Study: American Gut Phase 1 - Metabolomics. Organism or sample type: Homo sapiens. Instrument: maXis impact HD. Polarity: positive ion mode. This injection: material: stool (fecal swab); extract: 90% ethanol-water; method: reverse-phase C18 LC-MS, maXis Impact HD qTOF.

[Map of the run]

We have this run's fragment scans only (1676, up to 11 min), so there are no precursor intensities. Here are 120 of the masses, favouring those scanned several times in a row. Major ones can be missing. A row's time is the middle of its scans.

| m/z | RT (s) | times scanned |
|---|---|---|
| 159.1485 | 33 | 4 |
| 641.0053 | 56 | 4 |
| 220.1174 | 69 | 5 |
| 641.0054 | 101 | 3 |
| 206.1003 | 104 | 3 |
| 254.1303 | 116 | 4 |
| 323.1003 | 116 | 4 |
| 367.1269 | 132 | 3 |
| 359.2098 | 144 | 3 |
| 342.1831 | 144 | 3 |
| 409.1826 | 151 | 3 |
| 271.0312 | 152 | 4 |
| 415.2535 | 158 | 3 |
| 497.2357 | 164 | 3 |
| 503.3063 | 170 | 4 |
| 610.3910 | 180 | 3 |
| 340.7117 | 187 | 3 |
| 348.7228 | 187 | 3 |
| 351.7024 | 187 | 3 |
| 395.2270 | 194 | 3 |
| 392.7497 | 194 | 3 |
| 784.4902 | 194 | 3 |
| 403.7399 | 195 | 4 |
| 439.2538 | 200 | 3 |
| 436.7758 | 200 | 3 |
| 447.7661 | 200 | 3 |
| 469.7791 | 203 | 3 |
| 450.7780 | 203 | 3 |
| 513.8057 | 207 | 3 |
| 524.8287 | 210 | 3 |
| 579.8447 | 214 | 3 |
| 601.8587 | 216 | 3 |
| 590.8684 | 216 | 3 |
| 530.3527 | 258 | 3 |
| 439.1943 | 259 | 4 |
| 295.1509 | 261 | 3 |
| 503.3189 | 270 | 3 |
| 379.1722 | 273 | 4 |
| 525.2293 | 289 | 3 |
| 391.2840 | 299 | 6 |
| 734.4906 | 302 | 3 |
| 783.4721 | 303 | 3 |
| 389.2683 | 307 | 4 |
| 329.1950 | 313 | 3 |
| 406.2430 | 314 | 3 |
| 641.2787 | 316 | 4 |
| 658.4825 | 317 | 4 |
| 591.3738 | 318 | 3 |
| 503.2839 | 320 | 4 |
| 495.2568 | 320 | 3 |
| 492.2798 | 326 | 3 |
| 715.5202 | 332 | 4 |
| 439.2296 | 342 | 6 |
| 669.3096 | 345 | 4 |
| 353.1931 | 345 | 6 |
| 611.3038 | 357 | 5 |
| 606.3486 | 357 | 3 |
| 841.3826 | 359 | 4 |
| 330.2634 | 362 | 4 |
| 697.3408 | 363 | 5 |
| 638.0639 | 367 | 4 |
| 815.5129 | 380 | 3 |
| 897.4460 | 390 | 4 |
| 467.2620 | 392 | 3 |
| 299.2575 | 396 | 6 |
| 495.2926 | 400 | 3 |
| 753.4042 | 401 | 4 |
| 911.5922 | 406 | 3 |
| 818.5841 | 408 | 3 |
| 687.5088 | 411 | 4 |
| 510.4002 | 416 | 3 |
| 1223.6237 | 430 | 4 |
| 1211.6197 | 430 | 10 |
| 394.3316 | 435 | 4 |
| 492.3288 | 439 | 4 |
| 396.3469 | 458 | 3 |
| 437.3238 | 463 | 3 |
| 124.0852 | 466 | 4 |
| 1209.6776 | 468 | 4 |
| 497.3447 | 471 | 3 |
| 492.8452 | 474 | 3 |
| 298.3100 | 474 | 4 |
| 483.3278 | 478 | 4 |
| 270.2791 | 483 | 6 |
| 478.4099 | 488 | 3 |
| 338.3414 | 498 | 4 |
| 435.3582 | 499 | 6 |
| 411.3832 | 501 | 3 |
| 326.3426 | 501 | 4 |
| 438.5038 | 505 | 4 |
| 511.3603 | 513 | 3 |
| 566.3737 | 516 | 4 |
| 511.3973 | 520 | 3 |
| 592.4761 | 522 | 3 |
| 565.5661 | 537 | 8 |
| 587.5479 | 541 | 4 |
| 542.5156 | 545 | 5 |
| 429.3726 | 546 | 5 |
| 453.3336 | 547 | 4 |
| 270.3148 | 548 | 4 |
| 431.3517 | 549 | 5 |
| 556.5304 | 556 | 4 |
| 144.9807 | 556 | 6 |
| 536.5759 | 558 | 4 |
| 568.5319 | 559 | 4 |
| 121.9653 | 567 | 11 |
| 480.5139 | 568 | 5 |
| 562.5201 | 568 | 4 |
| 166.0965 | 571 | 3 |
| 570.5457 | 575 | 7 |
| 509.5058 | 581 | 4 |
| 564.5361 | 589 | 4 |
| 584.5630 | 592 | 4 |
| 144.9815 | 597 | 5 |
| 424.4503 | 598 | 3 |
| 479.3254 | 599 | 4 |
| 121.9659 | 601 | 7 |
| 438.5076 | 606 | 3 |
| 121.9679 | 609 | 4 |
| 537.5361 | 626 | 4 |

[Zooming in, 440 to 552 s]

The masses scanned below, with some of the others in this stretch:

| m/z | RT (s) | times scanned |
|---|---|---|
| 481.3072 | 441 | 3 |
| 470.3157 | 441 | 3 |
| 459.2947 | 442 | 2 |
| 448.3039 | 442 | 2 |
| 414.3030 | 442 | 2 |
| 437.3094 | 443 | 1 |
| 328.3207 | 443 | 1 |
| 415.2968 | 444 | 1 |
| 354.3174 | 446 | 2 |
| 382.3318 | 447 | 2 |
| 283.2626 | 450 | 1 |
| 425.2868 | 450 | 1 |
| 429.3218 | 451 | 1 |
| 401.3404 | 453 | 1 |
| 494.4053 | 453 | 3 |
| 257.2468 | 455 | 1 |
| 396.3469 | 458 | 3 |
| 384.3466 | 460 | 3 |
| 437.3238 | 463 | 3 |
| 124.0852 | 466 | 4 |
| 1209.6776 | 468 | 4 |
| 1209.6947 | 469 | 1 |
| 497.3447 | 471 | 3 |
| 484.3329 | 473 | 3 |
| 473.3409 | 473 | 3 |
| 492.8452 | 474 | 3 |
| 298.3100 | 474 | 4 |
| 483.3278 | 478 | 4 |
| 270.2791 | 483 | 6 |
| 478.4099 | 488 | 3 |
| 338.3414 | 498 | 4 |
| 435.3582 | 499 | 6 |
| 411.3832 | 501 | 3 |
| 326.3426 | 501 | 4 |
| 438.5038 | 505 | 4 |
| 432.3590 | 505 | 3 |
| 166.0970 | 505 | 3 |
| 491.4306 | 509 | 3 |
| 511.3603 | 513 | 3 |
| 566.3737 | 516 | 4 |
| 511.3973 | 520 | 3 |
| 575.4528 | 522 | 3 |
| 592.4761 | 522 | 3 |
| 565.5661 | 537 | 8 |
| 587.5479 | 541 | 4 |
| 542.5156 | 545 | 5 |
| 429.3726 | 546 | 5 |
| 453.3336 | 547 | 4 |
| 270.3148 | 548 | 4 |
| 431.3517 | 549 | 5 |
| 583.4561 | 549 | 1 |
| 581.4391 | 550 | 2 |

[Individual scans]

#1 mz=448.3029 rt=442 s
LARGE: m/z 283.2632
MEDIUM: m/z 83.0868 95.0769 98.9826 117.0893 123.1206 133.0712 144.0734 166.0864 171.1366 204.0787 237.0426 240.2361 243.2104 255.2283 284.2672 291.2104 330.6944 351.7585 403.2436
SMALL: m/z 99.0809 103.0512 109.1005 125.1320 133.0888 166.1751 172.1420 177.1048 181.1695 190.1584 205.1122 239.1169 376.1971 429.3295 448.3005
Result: Composition C26H42NO5+; not identified further. A better scan would help confirm this.
Peak assignments:
  99.0809 C6H11O+
  109.1005 C8H13+
  125.1320 C9H17+
  166.0864 C9H12NO2+
  171.1366 C10H19O2+
  190.1584 C13H20N+
  243.2104 C18H27+
  283.2632 C18H35O2+
  448.3005 C26H42NO5+ (precursor)

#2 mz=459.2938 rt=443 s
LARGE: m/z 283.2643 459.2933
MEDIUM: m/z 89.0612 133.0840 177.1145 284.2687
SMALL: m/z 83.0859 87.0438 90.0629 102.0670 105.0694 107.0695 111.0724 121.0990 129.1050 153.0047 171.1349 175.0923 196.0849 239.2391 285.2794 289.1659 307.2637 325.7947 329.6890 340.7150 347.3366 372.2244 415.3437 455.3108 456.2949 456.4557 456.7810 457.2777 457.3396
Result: Tentative composition C24H43O8+. A better scan would help confirm this.

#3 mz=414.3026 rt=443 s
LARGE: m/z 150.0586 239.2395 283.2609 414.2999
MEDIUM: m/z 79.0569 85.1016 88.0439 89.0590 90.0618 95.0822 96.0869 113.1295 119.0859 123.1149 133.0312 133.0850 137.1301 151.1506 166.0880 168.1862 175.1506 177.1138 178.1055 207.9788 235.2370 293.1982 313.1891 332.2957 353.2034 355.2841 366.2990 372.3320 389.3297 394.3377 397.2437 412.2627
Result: Likely the lipid FA 18:1 amide of methionine (C23H43NO3S, [M+H]+).
Peak assignments:
  85.1016 C6H13+
  119.0859 C9H11+
  133.0312 C5H9O2S+
  150.0586 C5H12NO2S+
  175.1506 C10H23S+
  283.2609 C18H35O2+
  332.2957 C19H42NOS+
  366.2990 C22H40NO3+
  414.2999 C23H44NO3S+ (precursor)

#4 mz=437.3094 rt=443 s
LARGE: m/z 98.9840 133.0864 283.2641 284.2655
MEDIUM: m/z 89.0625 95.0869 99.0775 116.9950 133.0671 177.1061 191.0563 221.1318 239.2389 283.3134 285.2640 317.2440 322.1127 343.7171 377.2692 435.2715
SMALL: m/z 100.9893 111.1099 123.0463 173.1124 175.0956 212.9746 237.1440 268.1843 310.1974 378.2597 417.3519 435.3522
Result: Tentative composition C22H45O8+. A better scan would help confirm this.

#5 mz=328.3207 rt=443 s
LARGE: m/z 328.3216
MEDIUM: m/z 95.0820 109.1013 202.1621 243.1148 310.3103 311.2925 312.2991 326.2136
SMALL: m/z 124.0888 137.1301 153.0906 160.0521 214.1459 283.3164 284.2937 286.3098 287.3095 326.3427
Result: [M+H]+ of C20H41NO2; a weak lead is NAE 18:0, CCCCCCCCCCCCCCCCCC(=O)NCCO or something close to it.

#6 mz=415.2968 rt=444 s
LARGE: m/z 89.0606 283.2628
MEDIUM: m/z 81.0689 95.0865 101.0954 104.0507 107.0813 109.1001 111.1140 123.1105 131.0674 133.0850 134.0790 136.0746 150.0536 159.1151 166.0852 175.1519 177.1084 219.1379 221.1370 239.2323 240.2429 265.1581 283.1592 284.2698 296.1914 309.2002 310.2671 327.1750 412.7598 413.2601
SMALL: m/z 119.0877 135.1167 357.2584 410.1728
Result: Small ions: 109.1001 C8H13+, 107.0813 C3H11N2O2+, 81.0689 C6H9+. No confident formula. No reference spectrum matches.

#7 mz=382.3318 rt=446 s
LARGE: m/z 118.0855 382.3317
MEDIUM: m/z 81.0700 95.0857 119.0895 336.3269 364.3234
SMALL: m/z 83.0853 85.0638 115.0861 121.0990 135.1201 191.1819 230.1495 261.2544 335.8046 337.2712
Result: A weak lead: FA 18:1 amide of valine, C23H43NO3, [M+H]+. A better scan would help confirm this.
Peak assignments:
  81.0700 C6H9+
  95.0857 C7H11+
  118.0855 C5H12NO2+
  382.3317 C23H44NO3+ (precursor)

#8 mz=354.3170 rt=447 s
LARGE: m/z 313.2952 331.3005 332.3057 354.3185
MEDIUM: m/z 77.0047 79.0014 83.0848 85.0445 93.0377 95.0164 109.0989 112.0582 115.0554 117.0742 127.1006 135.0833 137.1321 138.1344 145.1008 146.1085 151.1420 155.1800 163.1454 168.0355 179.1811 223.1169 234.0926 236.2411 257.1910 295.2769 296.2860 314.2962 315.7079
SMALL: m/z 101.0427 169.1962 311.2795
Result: Small ions: 145.1008 C11H13+, 137.1321 C10H17+, 83.0848 C6H11+. No confident formula. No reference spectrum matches.

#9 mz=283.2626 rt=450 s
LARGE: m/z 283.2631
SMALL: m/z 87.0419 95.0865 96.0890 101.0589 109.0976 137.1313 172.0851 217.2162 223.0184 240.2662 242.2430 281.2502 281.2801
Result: Likely formula C18H34O2 ([M+H]+, ion C18H35O2+).

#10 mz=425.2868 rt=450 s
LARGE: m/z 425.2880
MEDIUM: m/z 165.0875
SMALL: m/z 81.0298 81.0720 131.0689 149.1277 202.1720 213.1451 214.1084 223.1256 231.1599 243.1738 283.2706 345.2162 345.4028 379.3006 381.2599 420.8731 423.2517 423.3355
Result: Tentative composition C22H42NaO6+. A better scan would help confirm this.

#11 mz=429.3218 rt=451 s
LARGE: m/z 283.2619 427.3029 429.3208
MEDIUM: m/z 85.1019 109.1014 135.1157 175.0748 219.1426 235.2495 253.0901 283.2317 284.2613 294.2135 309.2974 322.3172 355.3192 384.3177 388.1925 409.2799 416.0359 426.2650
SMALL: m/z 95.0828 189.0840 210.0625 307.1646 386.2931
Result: Tentative composition C24H45O6+.
Peak assignments:
  85.1019 C6H13+
  109.1014 C8H13+
  135.1157 C10H15+
  175.0748 C11H11O2+
  283.2619 C18H35O2+
  355.3192 C22H43O3+
  429.3208 C24H45O6+ (precursor)

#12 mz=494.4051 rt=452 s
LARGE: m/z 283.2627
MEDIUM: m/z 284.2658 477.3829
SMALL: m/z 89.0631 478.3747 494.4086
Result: Composition C26H56NO7+; not identified further. Much of the strong signal is not assigned to this ion.

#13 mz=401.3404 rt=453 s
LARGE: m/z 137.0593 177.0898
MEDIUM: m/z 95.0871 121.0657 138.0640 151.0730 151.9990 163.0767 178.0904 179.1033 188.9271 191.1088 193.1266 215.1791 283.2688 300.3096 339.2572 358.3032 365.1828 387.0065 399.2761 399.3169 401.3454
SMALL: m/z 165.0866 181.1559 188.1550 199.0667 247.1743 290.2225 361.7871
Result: Likely formula C27H44O2 ([M+H]+, ion C27H45O2+). A better scan would help confirm this.
Ranked candidates for C27H44O2 [M+H]+:
  0.19 CC(=CCCC(C)CCCC1(C)CCc2cc(O)cc(C)c2O1)CCCC(C)C
  0.13 CC(=CCCC1(C)CCc2cc(O)cc(C)c2O1)CCCC(C)CCCC(C)C
  0.09 CC(C)=CCCC(C)CCCC(C)CCCC1(C)CCc2cc(O)cc(C)c2O1
  0.06 Cc1cc(O)cc2c1OC(C)(C=CCC(C)CCCC(C)CCCC(C)C)CC2
  0.53 other
Peak assignments:
  137.0593 C8H9O2+
  177.0898 C11H13O2+
  215.1791 C16H23+

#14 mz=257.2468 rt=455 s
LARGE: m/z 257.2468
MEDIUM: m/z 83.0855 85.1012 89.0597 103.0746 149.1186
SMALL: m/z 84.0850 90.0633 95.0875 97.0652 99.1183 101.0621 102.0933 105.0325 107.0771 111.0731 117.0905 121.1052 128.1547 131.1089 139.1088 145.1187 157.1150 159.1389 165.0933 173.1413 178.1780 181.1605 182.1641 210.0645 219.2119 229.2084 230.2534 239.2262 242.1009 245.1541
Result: Composition C16H33O2+; not identified further.

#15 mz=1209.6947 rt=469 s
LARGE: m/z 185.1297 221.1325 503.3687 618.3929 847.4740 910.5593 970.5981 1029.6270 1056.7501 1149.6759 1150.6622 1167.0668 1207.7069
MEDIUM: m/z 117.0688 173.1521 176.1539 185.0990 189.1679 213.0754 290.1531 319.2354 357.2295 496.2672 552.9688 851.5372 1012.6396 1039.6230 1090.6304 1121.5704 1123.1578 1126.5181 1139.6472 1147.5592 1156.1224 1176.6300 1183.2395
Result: Precursor loses C2H4O2 to 1149.6759, C6H12O6 to 1029.6270. Small ions: 117.0688 C9H9+. No confident formula. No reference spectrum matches.

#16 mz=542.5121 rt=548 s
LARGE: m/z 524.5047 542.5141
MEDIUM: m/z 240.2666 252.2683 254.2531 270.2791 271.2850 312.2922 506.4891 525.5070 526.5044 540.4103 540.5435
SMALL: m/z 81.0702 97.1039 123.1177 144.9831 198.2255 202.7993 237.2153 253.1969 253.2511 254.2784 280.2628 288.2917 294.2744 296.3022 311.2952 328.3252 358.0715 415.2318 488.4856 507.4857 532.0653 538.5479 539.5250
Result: Likely formula C33H67NO4 ([M+H]+, ion C33H68NO4+). A better scan would help confirm this.
Peak assignments:
  81.0702 C6H9+
  240.2666 C16H34N+
  252.2683 C17H34N+
  253.2511 C17H33O+
  270.2791 C17H36NO+
  280.2628 C18H34NO+
  506.4891 C33H64NO2+
  524.5047 C33H66NO3+
  542.5141 C33H68NO4+ (precursor)

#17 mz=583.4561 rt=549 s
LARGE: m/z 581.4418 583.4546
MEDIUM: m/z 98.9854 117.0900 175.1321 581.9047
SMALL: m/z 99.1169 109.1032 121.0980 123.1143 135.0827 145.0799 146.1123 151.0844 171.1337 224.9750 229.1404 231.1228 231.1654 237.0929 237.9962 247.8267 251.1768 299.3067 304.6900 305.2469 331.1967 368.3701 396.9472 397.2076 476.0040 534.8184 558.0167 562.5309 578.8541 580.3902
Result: Tentative composition C34H63O7+.

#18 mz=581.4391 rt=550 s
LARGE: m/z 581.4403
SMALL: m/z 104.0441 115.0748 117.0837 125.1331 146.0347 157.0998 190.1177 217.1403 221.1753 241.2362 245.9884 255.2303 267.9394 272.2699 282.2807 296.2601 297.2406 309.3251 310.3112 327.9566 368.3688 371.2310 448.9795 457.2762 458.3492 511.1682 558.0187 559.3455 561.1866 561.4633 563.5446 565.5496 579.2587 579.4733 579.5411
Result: Tentative composition C32H62NaO7+. Another ion of the same compound would help confirm this.

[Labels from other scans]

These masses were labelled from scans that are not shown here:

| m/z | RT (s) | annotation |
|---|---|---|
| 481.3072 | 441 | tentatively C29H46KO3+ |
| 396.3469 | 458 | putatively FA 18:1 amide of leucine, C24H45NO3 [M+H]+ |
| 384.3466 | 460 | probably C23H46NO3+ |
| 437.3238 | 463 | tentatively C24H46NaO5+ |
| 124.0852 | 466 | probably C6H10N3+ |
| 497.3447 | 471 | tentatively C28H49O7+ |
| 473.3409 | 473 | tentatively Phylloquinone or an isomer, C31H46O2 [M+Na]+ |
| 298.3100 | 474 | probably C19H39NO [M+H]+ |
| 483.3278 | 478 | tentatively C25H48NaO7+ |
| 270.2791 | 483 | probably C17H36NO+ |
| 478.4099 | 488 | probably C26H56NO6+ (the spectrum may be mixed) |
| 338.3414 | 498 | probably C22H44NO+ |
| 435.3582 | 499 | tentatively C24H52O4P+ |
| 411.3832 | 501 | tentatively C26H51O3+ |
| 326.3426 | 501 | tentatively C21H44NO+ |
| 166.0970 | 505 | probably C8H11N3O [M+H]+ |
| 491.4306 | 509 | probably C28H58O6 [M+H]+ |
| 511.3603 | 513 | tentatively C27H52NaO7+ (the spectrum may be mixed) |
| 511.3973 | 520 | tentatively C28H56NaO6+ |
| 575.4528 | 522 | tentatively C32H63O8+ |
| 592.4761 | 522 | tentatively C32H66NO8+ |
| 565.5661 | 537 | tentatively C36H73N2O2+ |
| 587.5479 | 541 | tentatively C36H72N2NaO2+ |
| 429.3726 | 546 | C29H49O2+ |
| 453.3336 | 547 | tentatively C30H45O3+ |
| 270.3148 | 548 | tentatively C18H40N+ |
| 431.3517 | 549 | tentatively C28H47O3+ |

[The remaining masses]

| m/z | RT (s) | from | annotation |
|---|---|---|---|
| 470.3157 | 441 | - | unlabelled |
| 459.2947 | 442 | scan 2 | tentatively C24H43O8+ |
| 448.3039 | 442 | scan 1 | probably C26H42NO5+ |
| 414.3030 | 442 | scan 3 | likely FA 18:1 amide of methionine, C23H43NO3S [M+H]+ |
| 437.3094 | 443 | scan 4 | tentatively C22H45O8+ |
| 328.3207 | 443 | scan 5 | tentatively NAE 18:0 or an isomer, C20H41NO2 [M+H]+ |
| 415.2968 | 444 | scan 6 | unlabelled |
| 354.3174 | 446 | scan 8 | unlabelled |
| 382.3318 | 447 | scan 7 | tentatively FA 18:1 amide of valine, C23H43NO3 [M+H]+ |
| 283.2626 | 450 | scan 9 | probably C18H34O2 [M+H]+ |
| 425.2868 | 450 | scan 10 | tentatively C22H42NaO6+ |
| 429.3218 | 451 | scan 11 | tentatively C24H45O6+ |
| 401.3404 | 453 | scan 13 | probably C27H44O2 [M+H]+ |
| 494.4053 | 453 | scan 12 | probably C26H56NO7+ (the spectrum may be mixed) |
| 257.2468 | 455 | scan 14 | probably C16H33O2+ |
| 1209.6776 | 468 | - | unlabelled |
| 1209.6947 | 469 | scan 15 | unlabelled |
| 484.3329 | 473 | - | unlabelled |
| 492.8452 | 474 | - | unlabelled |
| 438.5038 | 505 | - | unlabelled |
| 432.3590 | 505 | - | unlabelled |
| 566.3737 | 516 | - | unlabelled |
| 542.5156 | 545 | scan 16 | probably C33H67NO4 [M+H]+ |
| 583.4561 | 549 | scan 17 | tentatively C34H63O7+ |
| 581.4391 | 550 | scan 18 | tentatively C32H62NaO7+ |